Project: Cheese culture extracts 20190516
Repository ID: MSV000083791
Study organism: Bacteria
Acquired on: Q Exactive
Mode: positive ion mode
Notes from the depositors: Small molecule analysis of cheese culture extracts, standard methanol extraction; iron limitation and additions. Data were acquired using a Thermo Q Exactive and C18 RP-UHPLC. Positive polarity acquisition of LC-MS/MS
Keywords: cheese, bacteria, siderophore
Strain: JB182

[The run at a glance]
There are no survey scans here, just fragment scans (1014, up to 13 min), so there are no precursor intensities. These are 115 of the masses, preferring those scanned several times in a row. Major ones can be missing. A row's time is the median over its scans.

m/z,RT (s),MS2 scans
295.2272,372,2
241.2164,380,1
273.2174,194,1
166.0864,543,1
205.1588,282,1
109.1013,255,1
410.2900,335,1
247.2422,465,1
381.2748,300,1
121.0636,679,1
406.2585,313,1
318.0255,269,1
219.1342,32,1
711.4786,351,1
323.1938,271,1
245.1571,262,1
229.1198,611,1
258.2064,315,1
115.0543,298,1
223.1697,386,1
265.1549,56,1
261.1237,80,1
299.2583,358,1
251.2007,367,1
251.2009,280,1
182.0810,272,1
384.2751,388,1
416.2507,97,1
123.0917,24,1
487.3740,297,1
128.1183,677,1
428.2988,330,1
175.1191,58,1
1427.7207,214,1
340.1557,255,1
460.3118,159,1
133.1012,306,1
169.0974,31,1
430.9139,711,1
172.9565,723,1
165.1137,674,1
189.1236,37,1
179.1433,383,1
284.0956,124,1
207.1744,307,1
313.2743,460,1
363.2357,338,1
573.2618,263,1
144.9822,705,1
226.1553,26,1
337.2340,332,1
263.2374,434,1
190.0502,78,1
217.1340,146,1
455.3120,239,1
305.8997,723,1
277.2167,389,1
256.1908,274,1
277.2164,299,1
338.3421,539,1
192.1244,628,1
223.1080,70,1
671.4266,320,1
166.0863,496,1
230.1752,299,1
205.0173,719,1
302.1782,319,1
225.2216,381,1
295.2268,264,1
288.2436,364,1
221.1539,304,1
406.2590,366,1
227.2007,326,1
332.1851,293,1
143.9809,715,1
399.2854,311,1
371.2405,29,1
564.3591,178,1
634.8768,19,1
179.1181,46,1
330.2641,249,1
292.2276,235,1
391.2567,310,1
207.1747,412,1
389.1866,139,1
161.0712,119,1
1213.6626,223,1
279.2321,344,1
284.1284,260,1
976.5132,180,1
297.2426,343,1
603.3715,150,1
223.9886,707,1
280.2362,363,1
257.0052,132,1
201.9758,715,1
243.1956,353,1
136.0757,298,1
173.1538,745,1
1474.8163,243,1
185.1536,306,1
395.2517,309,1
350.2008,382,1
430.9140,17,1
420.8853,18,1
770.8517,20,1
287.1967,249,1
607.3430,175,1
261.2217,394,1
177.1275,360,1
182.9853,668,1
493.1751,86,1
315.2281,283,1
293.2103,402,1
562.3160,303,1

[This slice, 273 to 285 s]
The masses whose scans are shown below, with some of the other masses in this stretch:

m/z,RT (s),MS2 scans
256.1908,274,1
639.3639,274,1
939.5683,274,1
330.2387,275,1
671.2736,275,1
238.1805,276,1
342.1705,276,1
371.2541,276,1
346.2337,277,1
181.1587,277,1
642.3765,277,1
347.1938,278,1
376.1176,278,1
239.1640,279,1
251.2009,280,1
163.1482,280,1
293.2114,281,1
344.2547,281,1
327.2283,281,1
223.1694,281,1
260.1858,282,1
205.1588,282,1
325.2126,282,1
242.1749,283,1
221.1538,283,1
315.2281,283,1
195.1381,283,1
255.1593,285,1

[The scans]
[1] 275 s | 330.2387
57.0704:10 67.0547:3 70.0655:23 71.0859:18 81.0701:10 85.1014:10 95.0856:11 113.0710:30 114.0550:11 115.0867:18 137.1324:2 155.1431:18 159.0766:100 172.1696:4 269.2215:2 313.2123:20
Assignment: [M+H]+ of C16H31N3O4; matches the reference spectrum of C(CCCNC(N)=O)(NC(=O)CCCCCCCCC)C(=O)O.
Annotated peaks:
- 313.2123 C16H29N2O4+ loss of NH3
- 172.1696 C10H22NO+ (*NC(=O)CCCCCCCCC)
- 159.0766 C6H11N2O3+ (*C(CCCNC(N)=O)C(=O)O)
- 155.1431 C10H19O+ (*C(=O)CCCCCCCCC)
- 137.1324 C10H17+
- 115.0867 C5H11N2O+
- 114.0550 C5H8NO2+
- 113.0710 C5H9N2O+
- 95.0856 C7H11+
- 85.1014 C6H13+ (*CCCCCC)
- 81.0701 C6H9+

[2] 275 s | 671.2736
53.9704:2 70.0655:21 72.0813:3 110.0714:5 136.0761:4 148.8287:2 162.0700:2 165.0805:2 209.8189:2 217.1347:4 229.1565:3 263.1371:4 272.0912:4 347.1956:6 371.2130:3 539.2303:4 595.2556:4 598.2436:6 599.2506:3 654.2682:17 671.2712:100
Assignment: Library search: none. No formula scored well. Losses from the precursor: C5H8O4 to 539.2303. Low-mass fragments fit 136.0761 C8H10NO+, 110.0714 C5H8N3+, 72.0813 C4H10N+, 70.0655 C4H8N+. Often a marker: 136.0761 (tyrosine immonium), 110.0714 (histidine immonium), 70.0655 (proline immonium); isomers are possible.

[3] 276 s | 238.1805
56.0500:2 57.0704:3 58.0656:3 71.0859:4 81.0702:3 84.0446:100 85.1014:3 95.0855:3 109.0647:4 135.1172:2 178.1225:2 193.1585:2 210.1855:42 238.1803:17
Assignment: The ion is C14H24NO2+.
Annotated peaks:
- 238.1803 precursor
- 210.1855 C13H24NO+ loss of CO
- 84.0446 C4H6NO+

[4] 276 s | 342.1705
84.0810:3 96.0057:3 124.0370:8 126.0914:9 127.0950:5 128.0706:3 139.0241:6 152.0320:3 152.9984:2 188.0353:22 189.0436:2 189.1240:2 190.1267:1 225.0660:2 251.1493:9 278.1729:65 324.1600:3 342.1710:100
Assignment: C15H29NNaO4S+; most likely C15H29NO4S as [M+Na]+. No structure assigned. Another ion of the same compound would help confirm this.
Annotated peaks:
- 342.1710 precursor
- 324.1600 C15H27NNaO3S+ loss of H2O
- 278.1729 C14H25NNaO3+ loss of CH4OS
- 152.0320 C5H7NNaO3+
- 126.0914 C7H12NO+
- 124.0370 C4H7NNaO2+
- 96.0057 C2H3NNaO2+
- 84.0810 C5H10N+

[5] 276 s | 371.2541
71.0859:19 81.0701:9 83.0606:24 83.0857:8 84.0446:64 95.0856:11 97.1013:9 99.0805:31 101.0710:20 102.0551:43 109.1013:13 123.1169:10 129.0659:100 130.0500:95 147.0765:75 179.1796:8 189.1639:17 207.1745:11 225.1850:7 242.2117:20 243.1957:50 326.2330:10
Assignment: C19H35N2O5+; most likely C19H34N2O5 as [M+H]+. No structure assigned.
Candidates for C19H34N2O5 [M+H]+, with the chance of each:
- CCCCCC(=O)CCCCCCCC(=O)NC(CCC(N)=O)C(=O)O (in silico) (0.11)
- CCCCC(=O)CCCCCCCCC(=O)NC(CCC(N)=O)C(=O)O (in silico) (0.03)
- not listed (0.86)
Annotated peaks:
- 326.2330 C18H32NO4+ loss of CH3NO
- 243.1957 C14H27O3+
- 242.2117 C14H28NO2+
- 225.1850 C14H25O2+
- 207.1745 C14H23O+
- 189.1639 C14H21+
- 179.1796 C13H23+
- 147.0765 C5H11N2O3+
- 130.0500 C5H8NO3+
- 129.0659 C5H9N2O2+
- 123.1169 C9H15+
- 109.1013 C8H13+
- 102.0551 C4H8NO2+
- 101.0710 C4H9N2O+
- 99.0805 C6H11O+
- 97.1013 C7H13+
- 95.0856 C7H11+
- 84.0446 C4H6NO+
- 83.0857 C6H11+
- 83.0606 C4H7N2+
- 81.0701 C6H9+
- 71.0859 C5H11+

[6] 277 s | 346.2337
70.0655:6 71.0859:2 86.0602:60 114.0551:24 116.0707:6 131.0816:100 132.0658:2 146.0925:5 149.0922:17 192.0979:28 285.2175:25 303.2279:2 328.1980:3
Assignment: C16H32N3O5+; most likely C16H31N3O5 as [M+H]+. No structure assigned. Class: Carboxylic acids and derivatives.
Annotated peaks:
- 285.2175 C15H29N2O3+ loss of CH3NO2
- 192.0979 C6H14N3O4+
- 149.0922 C5H13N2O3+
- 146.0925 C5H12N3O2+
- 131.0816 C5H11N2O2+
- 116.0707 C5H10NO2+
- 114.0551 C5H8NO2+
- 86.0602 C4H8NO+
- 70.0655 C4H8N+

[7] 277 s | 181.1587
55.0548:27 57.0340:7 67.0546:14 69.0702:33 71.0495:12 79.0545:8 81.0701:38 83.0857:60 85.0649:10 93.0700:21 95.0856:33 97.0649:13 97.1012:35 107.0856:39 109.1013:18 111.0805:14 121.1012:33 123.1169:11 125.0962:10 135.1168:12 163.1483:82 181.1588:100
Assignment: The ion is C12H21O+.
Annotated peaks:
- 181.1588 precursor
- 163.1483 C12H19+ loss of H2O
- 135.1168 C10H15+ loss of C2H6O
- 125.0962 C8H13O+ loss of C4H8
- 123.1169 C9H15+ loss of C3H6O
- 121.1012 C9H13+ loss of C3H8O
- 111.0805 C7H11O+ loss of C5H10
- 109.1013 C8H13+ loss of C4H8O
- 107.0856 C8H11+ loss of C4H10O
- 97.1012 C7H13+ loss of C5H8O
- 97.0649 C6H9O+ loss of C6H12
- 95.0856 C7H11+ loss of C5H10O
- 93.0700 C7H9+ loss of C5H12O
- 85.0649 C5H9O+ loss of C7H12
- 83.0857 C6H11+ loss of C6H10O
- 81.0701 C6H9+
- 79.0545 C6H7+
- 71.0495 C4H7O+
- 69.0702 C5H9+
- 67.0546 C5H7+
- 57.0340 C3H5O+
- 55.0548 C4H7+

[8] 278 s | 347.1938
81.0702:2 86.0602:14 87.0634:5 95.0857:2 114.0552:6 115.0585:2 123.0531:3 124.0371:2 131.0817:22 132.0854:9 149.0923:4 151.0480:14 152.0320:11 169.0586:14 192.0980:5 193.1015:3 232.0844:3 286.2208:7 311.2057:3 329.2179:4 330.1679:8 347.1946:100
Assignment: C17H28N2NaO4+; most likely C17H28N2O4 as [M+Na]+. No structure assigned.
Annotated peaks:
- 347.1946 precursor
- 330.1679 C17H25NNaO4+ loss of NH3
- 169.0586 C5H10N2NaO3+
- 152.0320 C5H7NNaO3+
- 151.0480 C5H8N2NaO2+
- 149.0923 C5H13N2O3+
- 131.0817 C5H11N2O2+
- 124.0371 C4H7NNaO2+
- 123.0531 C4H8N2NaO+
- 114.0552 C5H8NO2+
- 95.0857 C7H11+
- 86.0602 C4H8NO+
- 81.0702 C6H9+

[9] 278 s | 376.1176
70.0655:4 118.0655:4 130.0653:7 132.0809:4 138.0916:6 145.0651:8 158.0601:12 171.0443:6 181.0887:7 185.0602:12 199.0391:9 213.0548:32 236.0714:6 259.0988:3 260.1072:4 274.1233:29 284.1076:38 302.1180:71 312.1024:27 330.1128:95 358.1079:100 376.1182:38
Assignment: C22H18NO5+; most likely C22H17NO5 as [M+H]+. No structure assigned.
Annotated peaks:
- 376.1182 precursor
- 358.1079 C22H16NO4+ loss of H2O
- 330.1128 C21H16NO3+ loss of CH2O2
- 312.1024 C21H14NO2+ loss of CH2O2 + H2O
- 302.1180 C20H16NO2+ loss of C2H2O3
- 284.1076 C20H14NO+ loss of C2H4O4
- 274.1233 C19H16NO+
- 260.1072 C18H14NO+
- 236.0714 C15H10NO2+
- 213.0548 C13H9O3+
- 199.0391 C12H7O3+
- 185.0602 C12H9O2+
- 171.0443 C11H7O2+
- 158.0601 C10H8NO+
- 145.0651 C10H9O+
- 132.0809 C9H10N+
- 130.0653 C9H8N+
- 70.0655 C4H8N+

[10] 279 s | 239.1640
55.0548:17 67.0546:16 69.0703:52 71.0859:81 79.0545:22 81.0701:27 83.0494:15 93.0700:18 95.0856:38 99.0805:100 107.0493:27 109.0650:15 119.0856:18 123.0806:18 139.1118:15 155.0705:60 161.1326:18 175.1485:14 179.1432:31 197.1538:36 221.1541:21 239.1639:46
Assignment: The ion is C14H23O3+.
Annotated peaks:
- 239.1639 precursor
- 221.1541 C14H21O2+ loss of H2O
- 197.1538 C12H21O2+ loss of C2H2O
- 179.1432 C12H19O+ loss of C2H4O2
- 175.1485 C13H19+ loss of CH2O2 + H2O
- 161.1326 C12H17+ loss of C2H6O3
- 155.0705 C8H11O3+ loss of C6H12
- 139.1118 C9H15O+
- 123.0806 C8H11O+
- 119.0856 C9H11+
- 109.0650 C7H9O+
- 107.0493 C7H7O+
- 99.0805 C6H11O+
- 95.0856 C7H11+
- 93.0700 C7H9+
- 83.0494 C5H7O+
- 81.0701 C6H9+
- 79.0545 C6H7+
- 71.0859 C5H11+
- 69.0703 C5H9+
- 67.0546 C5H7+
- 55.0548 C4H7+

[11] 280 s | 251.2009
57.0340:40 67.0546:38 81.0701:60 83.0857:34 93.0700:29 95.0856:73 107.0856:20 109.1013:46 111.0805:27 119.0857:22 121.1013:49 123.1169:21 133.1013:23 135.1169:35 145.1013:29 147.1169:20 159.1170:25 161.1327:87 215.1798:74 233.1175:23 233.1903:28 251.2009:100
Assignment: The ion is C16H27O2+.
Candidates for C16H26O2 [M+H]+, with the chance of each:
- hexadeca-6,10-diene-2,15-dione, CC(=O)CCCC=CCCC=CCCCC(C)=O (0.18)
- not listed (0.82)
Annotated peaks:
- 251.2009 precursor
- 233.1903 C16H25O+ loss of H2O
- 215.1798 C16H23+ loss of 2 H2O
- 161.1327 C12H17+ loss of C4H10O2
- 147.1169 C11H15+
- 135.1169 C10H15+
- 133.1013 C10H13+
- 123.1169 C9H15+
- 121.1013 C9H13+
- 119.0857 C9H11+
- 111.0805 C7H11O+
- 109.1013 C8H13+
- 107.0856 C8H11+
- 95.0856 C7H11+
- 93.0700 C7H9+
- 83.0857 C6H11+
- 81.0701 C6H9+
- 67.0546 C5H7+
- 57.0340 C3H5O+

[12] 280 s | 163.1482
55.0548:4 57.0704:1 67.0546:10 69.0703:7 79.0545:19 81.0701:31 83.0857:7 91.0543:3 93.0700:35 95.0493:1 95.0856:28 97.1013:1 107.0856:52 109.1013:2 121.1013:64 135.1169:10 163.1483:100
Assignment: The ion is C12H19+.
Annotated peaks:
- 163.1483 precursor
- 135.1169 C10H15+ loss of C2H4
- 121.1013 C9H13+ loss of C3H6
- 107.0856 C8H11+ loss of C4H8
- 95.0856 C7H11+ loss of C5H8
- 93.0700 C7H9+ loss of C5H10
- 91.0543 C7H7+ loss of C5H12
- 83.0857 C6H11+ loss of C6H8
- 81.0701 C6H9+ loss of C6H10
- 79.0545 C6H7+ loss of C6H12
- 69.0703 C5H9+ loss of C7H10
- 67.0546 C5H7+ loss of C7H12
- 55.0548 C4H7+

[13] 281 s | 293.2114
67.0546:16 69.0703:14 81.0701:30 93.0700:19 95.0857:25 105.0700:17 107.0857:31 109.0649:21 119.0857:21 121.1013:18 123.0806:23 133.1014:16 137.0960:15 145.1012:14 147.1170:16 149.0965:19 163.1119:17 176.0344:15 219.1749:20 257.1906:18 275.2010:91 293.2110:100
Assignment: The ion is C18H29O3+.
Annotated peaks:
- 293.2110 precursor
- 275.2010 C18H27O2+ loss of H2O
- 257.1906 C18H25O+ loss of 2 H2O
- 219.1749 C15H23O+ loss of C3H6O2
- 163.1119 C11H15O+
- 149.0965 C10H13O+
- 147.1170 C11H15+
- 145.1012 C11H13+
- 137.0960 C9H13O+
- 133.1014 C10H13+
- 123.0806 C8H11O+
- 121.1013 C9H13+
- 119.0857 C9H11+
- 109.0649 C7H9O+
- 107.0857 C8H11+
- 105.0700 C8H9+
- 95.0857 C7H11+
- 93.0700 C7H9+
- 81.0701 C6H9+
- 69.0703 C5H9+
- 67.0546 C5H7+

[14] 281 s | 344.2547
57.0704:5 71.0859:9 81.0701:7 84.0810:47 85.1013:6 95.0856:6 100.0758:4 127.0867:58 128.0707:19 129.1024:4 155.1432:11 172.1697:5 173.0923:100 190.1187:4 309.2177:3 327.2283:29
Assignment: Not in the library, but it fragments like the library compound (CCCCCCCCCC(=O)NC(CCCNC(N)=O)C(=O)O) offset by +14.0157 = +CH2. Likely C17H33N3O4, observed as [M+H]+. Likely change: one more CH2 (methylated form or homolog). The formula is firmer than the structure.
Annotated peaks:
- 173.0923 C7H13N2O3+
- 172.1697 C10H22NO+
- 155.1432 C10H19O+
- 129.1024 C6H13N2O+
- 128.0707 C6H10NO2+
- 127.0867 C6H11N2O+
- 100.0758 C5H10NO+
- 95.0856 C7H11+
- 85.1013 C6H13+
- 84.0810 C5H10N+
- 81.0701 C6H9+
- 71.0859 C5H11+
- 57.0704 C4H9+

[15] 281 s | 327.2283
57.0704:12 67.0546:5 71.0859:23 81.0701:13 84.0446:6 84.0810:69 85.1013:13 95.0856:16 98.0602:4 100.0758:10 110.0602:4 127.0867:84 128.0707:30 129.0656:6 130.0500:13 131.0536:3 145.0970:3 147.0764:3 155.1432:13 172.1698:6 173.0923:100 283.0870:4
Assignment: Comes out with scan 14, and the two masses fit one molecule, C17H33N3O4, as [M+H]+ there and [M+H-NH3]+ here. The ion is then C17H31N2O4+.
Annotated peaks:
- 173.0923 C7H13N2O3+
- 172.1698 C10H22NO+
- 155.1432 C10H19O+
- 130.0500 C5H8NO3+
- 129.0656 C5H9N2O2+
- 128.0707 C6H10NO2+
- 127.0867 C6H11N2O+
- 110.0602 C6H8NO+
- 100.0758 C5H10NO+
- 95.0856 C7H11+
- 85.1013 C6H13+
- 84.0810 C5H10N+
- 84.0446 C4H6NO+
- 81.0701 C6H9+
- 71.0859 C5H11+
- 67.0546 C5H7+
- 57.0704 C4H9+

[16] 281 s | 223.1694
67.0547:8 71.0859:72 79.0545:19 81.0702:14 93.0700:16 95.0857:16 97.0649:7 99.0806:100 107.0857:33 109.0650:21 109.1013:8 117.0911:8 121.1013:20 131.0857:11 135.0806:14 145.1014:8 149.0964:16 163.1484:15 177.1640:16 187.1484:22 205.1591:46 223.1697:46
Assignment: The ion is C14H23O2+.
Annotated peaks:
- 223.1697 precursor
- 205.1591 C14H21O+ loss of H2O
- 187.1484 C14H19+ loss of 2 H2O
- 177.1640 C13H21+ loss of CH2O2
- 163.1484 C12H19+ loss of C2H4O2
- 149.0964 C10H13O+ loss of C4H10O
- 145.1014 C11H13+
- 135.0806 C9H11O+ loss of C5H12O
- 121.1013 C9H13+
- 117.0911 C6H13O2+
- 109.1013 C8H13+
- 109.0650 C7H9O+
- 107.0857 C8H11+
- 99.0806 C6H11O+
- 97.0649 C6H9O+
- 95.0857 C7H11+
- 93.0700 C7H9+
- 81.0702 C6H9+
- 79.0545 C6H7+
- 71.0859 C5H11+
- 67.0547 C5H7+

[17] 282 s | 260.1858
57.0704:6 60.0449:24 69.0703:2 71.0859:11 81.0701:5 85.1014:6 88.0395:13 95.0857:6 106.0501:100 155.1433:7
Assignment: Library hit: Ser-C10:0; C13H25NO4; [M+H]+; CCCCCCCCCC(=O)NC(CO)C(=O)O.
Annotated peaks:
- 155.1433 C10H19O+ (*C(=O)CCCCCCCCC)
- 106.0501 C3H8NO3+
- 95.0857 C7H11+
- 88.0395 C3H6NO2+
- 85.1014 C6H13+ (*CCCCCC)
- 81.0701 C6H9+
- 71.0859 C5H11+ (*CCCCC)
- 69.0703 C5H9+
- 60.0449 C2H6NO+
- 57.0704 C4H9+ (*CCCC)

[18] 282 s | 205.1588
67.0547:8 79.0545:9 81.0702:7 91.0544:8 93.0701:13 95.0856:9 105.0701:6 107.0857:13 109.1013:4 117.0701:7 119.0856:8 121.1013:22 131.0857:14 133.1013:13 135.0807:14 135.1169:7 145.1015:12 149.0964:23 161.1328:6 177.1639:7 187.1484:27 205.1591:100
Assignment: The ion is C14H21O+.
Annotated peaks:
- 205.1591 precursor
- 187.1484 C14H19+ loss of H2O
- 177.1639 C13H21+ loss of CO
- 161.1328 C12H17+ loss of C2H4O
- 149.0964 C10H13O+ loss of C4H8
- 145.1015 C11H13+ loss of C3H8O
- 135.1169 C10H15+ loss of C4H6O
- 135.0807 C9H11O+ loss of C5H10
- 133.1013 C10H13+ loss of C4H8O
- 131.0857 C10H11+ loss of C4H10O
- 121.1013 C9H13+ loss of C5H8O
- 119.0856 C9H11+ loss of C5H10O
- 117.0701 C9H9+ loss of C5H12O
- 109.1013 C8H13+ loss of C6H8O
- 107.0857 C8H11+ loss of C6H10O
- 105.0701 C8H9+
- 95.0856 C7H11+
- 93.0701 C7H9+
- 91.0544 C7H7+
- 81.0702 C6H9+
- 79.0545 C6H7+
- 67.0547 C5H7+

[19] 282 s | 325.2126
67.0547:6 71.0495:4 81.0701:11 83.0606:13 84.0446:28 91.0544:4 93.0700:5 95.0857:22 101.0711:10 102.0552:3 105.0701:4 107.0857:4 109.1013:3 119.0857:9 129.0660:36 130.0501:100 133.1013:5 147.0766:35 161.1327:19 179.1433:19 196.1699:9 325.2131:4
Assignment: Elutes with scan 8, and the two masses fit one molecule, C17H28N2O4, as [M+Na]+ there and [M+H]+ here. So this ion is probably C17H29N2O4+.
Annotated peaks:
- 325.2131 precursor
- 196.1699 C12H22NO+
- 179.1433 C12H19O+
- 161.1327 C12H17+
- 147.0766 C5H11N2O3+
- 133.1013 C10H13+
- 130.0501 C5H8NO3+
- 129.0660 C5H9N2O2+
- 119.0857 C9H11+
- 105.0701 C8H9+
- 101.0711 C4H9N2O+
- 95.0857 C7H11+
- 93.0700 C7H9+
- 84.0446 C4H6NO+
- 83.0606 C4H7N2+
- 81.0701 C6H9+
- 71.0495 C4H7O+
- 67.0547 C5H7+

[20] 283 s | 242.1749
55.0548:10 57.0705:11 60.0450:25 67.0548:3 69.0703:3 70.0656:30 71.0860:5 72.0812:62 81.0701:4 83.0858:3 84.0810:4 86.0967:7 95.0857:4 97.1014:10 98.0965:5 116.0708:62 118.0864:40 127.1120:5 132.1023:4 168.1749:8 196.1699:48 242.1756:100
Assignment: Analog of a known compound (CCCCCCCCC(=O)NC(CCC)C(=O)O); mass difference -16.0313, -CH4. That gives C13H23NO3 ([M+H]+). The formula is firmer than the structure.
Annotated peaks:
- 242.1756 precursor
- 196.1699 C12H22NO+ loss of CH2O2
- 132.1023 C6H14NO2+
- 127.1120 C8H15O+
- 118.0864 C5H12NO2+
- 116.0708 C5H10NO2+
- 97.1014 C7H13+
- 95.0857 C7H11+
- 86.0967 C5H12N+
- 83.0858 C6H11+
- 81.0701 C6H9+
- 72.0812 C4H10N+
- 71.0860 C5H11+
- 70.0656 C4H8N+
- 69.0703 C5H9+
- 67.0548 C5H7+
- 57.0705 C4H9+
- 55.0548 C4H7+

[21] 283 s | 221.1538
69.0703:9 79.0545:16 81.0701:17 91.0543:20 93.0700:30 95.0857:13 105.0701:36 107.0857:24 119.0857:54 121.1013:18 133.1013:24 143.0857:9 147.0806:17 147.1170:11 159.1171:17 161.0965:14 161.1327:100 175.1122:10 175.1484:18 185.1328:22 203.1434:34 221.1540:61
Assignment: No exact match. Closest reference: Walleminone, C=C1CC(O)C(O)C(C)C(=O)CC2C1CC2(C)C ([M+H-H2O]+ 235.1693), shifted by -14.0157 (-CH2). Ion formula C14H21O2+. The link is tentative.
Annotated peaks:
- 221.1540 precursor
- 203.1434 C14H19O+ loss of H2O
- 185.1328 C14H17+ loss of 2 H2O
- 175.1484 C13H19+ loss of CH2O2
- 175.1122 C12H15O+ loss of C2H6O
- 161.1327 C12H17+ loss of C2H4O2
- 161.0965 C11H13O+ loss of C3H8O
- 159.1171 C12H15+ loss of C2H6O2
- 147.1170 C11H15+ loss of C3H6O2
- 147.0806 C10H11O+ loss of C4H10O
- 143.0857 C11H11+
- 133.1013 C10H13+ loss of C4H8O2
- 121.1013 C9H13+
- 119.0857 C9H11+
- 107.0857 C8H11+
- 105.0701 C8H9+
- 95.0857 C7H11+
- 93.0700 C7H9+
- 91.0543 C7H7+
- 81.0701 C6H9+
- 79.0545 C6H7+
- 69.0703 C5H9+

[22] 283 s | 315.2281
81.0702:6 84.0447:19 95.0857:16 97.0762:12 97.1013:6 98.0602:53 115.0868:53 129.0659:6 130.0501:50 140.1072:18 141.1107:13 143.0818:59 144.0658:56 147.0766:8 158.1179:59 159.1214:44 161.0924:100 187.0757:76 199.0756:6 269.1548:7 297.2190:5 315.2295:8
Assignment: The ion is C16H31N2O4+. Class: Carboxylic acids and derivatives.
Annotated peaks:
- 315.2295 precursor
- 161.0924 C6H13N2O3+
- 158.1179 C8H16NO2+
- 147.0766 C5H11N2O3+
- 144.0658 C6H10NO3+
- 143.0818 C6H11N2O2+
- 140.1072 C8H14NO+
- 130.0501 C5H8NO3+
- 129.0659 C5H9N2O2+
- 115.0868 C5H11N2O+
- 98.0602 C5H8NO+
- 97.1013 C7H13+
- 97.0762 C5H9N2+
- 95.0857 C7H11+
- 84.0447 C4H6NO+
- 81.0702 C6H9+

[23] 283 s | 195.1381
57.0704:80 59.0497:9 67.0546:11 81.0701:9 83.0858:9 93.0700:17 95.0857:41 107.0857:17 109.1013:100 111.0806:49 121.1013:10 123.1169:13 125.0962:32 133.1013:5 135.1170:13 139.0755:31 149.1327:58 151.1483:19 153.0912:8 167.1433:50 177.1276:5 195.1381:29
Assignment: The ion is C12H19O2+.
Annotated peaks:
- 195.1381 precursor
- 177.1276 C12H17O+ loss of H2O
- 167.1433 C11H19O+ loss of CO
- 153.0912 C9H13O2+ loss of C3H6
- 151.1483 C11H19+ loss of CO2
- 149.1327 C11H17+ loss of CH2O2
- 139.0755 C8H11O2+ loss of C4H8
- 135.1170 C10H15+ loss of C2H4O2
- 133.1013 C10H13+ loss of C2H6O2
- 125.0962 C8H13O+ loss of C4H6O
- 123.1169 C9H15+ loss of C3H4O2
- 121.1013 C9H13+ loss of C3H6O2
- 111.0806 C7H11O+ loss of C5H8O
- 109.1013 C8H13+ loss of C4H6O2
- 107.0857 C8H11+ loss of C4H8O2
- 95.0857 C7H11+
- 93.0700 C7H9+
- 83.0858 C6H11+
- 81.0701 C6H9+
- 67.0546 C5H7+
- 59.0497 C3H7O+
- 57.0704 C4H9+

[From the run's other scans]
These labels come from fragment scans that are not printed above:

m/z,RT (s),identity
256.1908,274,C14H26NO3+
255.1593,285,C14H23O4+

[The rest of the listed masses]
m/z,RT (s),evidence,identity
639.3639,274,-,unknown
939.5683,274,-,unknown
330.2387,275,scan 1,"putatively CCCCCCCCCC(=O)NC(CCCNC(N)=O)C(=O)O, C16H31N3O4 [M+H]+"
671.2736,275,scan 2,unknown
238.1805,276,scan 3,C14H24NO2+
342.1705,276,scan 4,probably C15H29NO4S [M+Na]+
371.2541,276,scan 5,probably C19H34N2O5 [M+H]+
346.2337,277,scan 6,probably C16H31N3O5 [M+H]+
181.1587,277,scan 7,C12H21O+
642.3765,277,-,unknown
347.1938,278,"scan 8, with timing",probably [M+Na]+ of the molecule that gives 325.2126 (C17H28N2O4)
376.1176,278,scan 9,probably C22H17NO5 [M+H]+
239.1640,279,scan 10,C14H23O3+
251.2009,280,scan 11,C16H27O2+
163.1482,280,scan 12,C12H19+
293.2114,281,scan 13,C18H29O3+
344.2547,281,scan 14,probably C17H33N3O4 [M+H]+
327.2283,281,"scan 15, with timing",probably [M+H-NH3]+ of the molecule that gives 344.2547 (C17H33N3O4)
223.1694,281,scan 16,C14H23O2+
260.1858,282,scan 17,"putatively Ser-C10:0, C13H25NO4 [M+H]+"
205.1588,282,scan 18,C14H21O+
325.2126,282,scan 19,probably C17H28N2O4 [M+H]+
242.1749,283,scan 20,probably C13H23NO3 [M+H]+
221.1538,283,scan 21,C14H21O2+
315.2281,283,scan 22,C16H31N2O4+
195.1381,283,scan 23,C12H19O2+

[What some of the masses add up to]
- At 281 s, 2 masses probably come from one molecule, C17H33N3O4: 344.2547 [M+H]+ and 327.2283 [M+H-NH3]+.
- At 282 s, 2 masses probably come from one molecule, C17H28N2O4: 325.2126 [M+H]+ and 347.1938 [M+Na]+.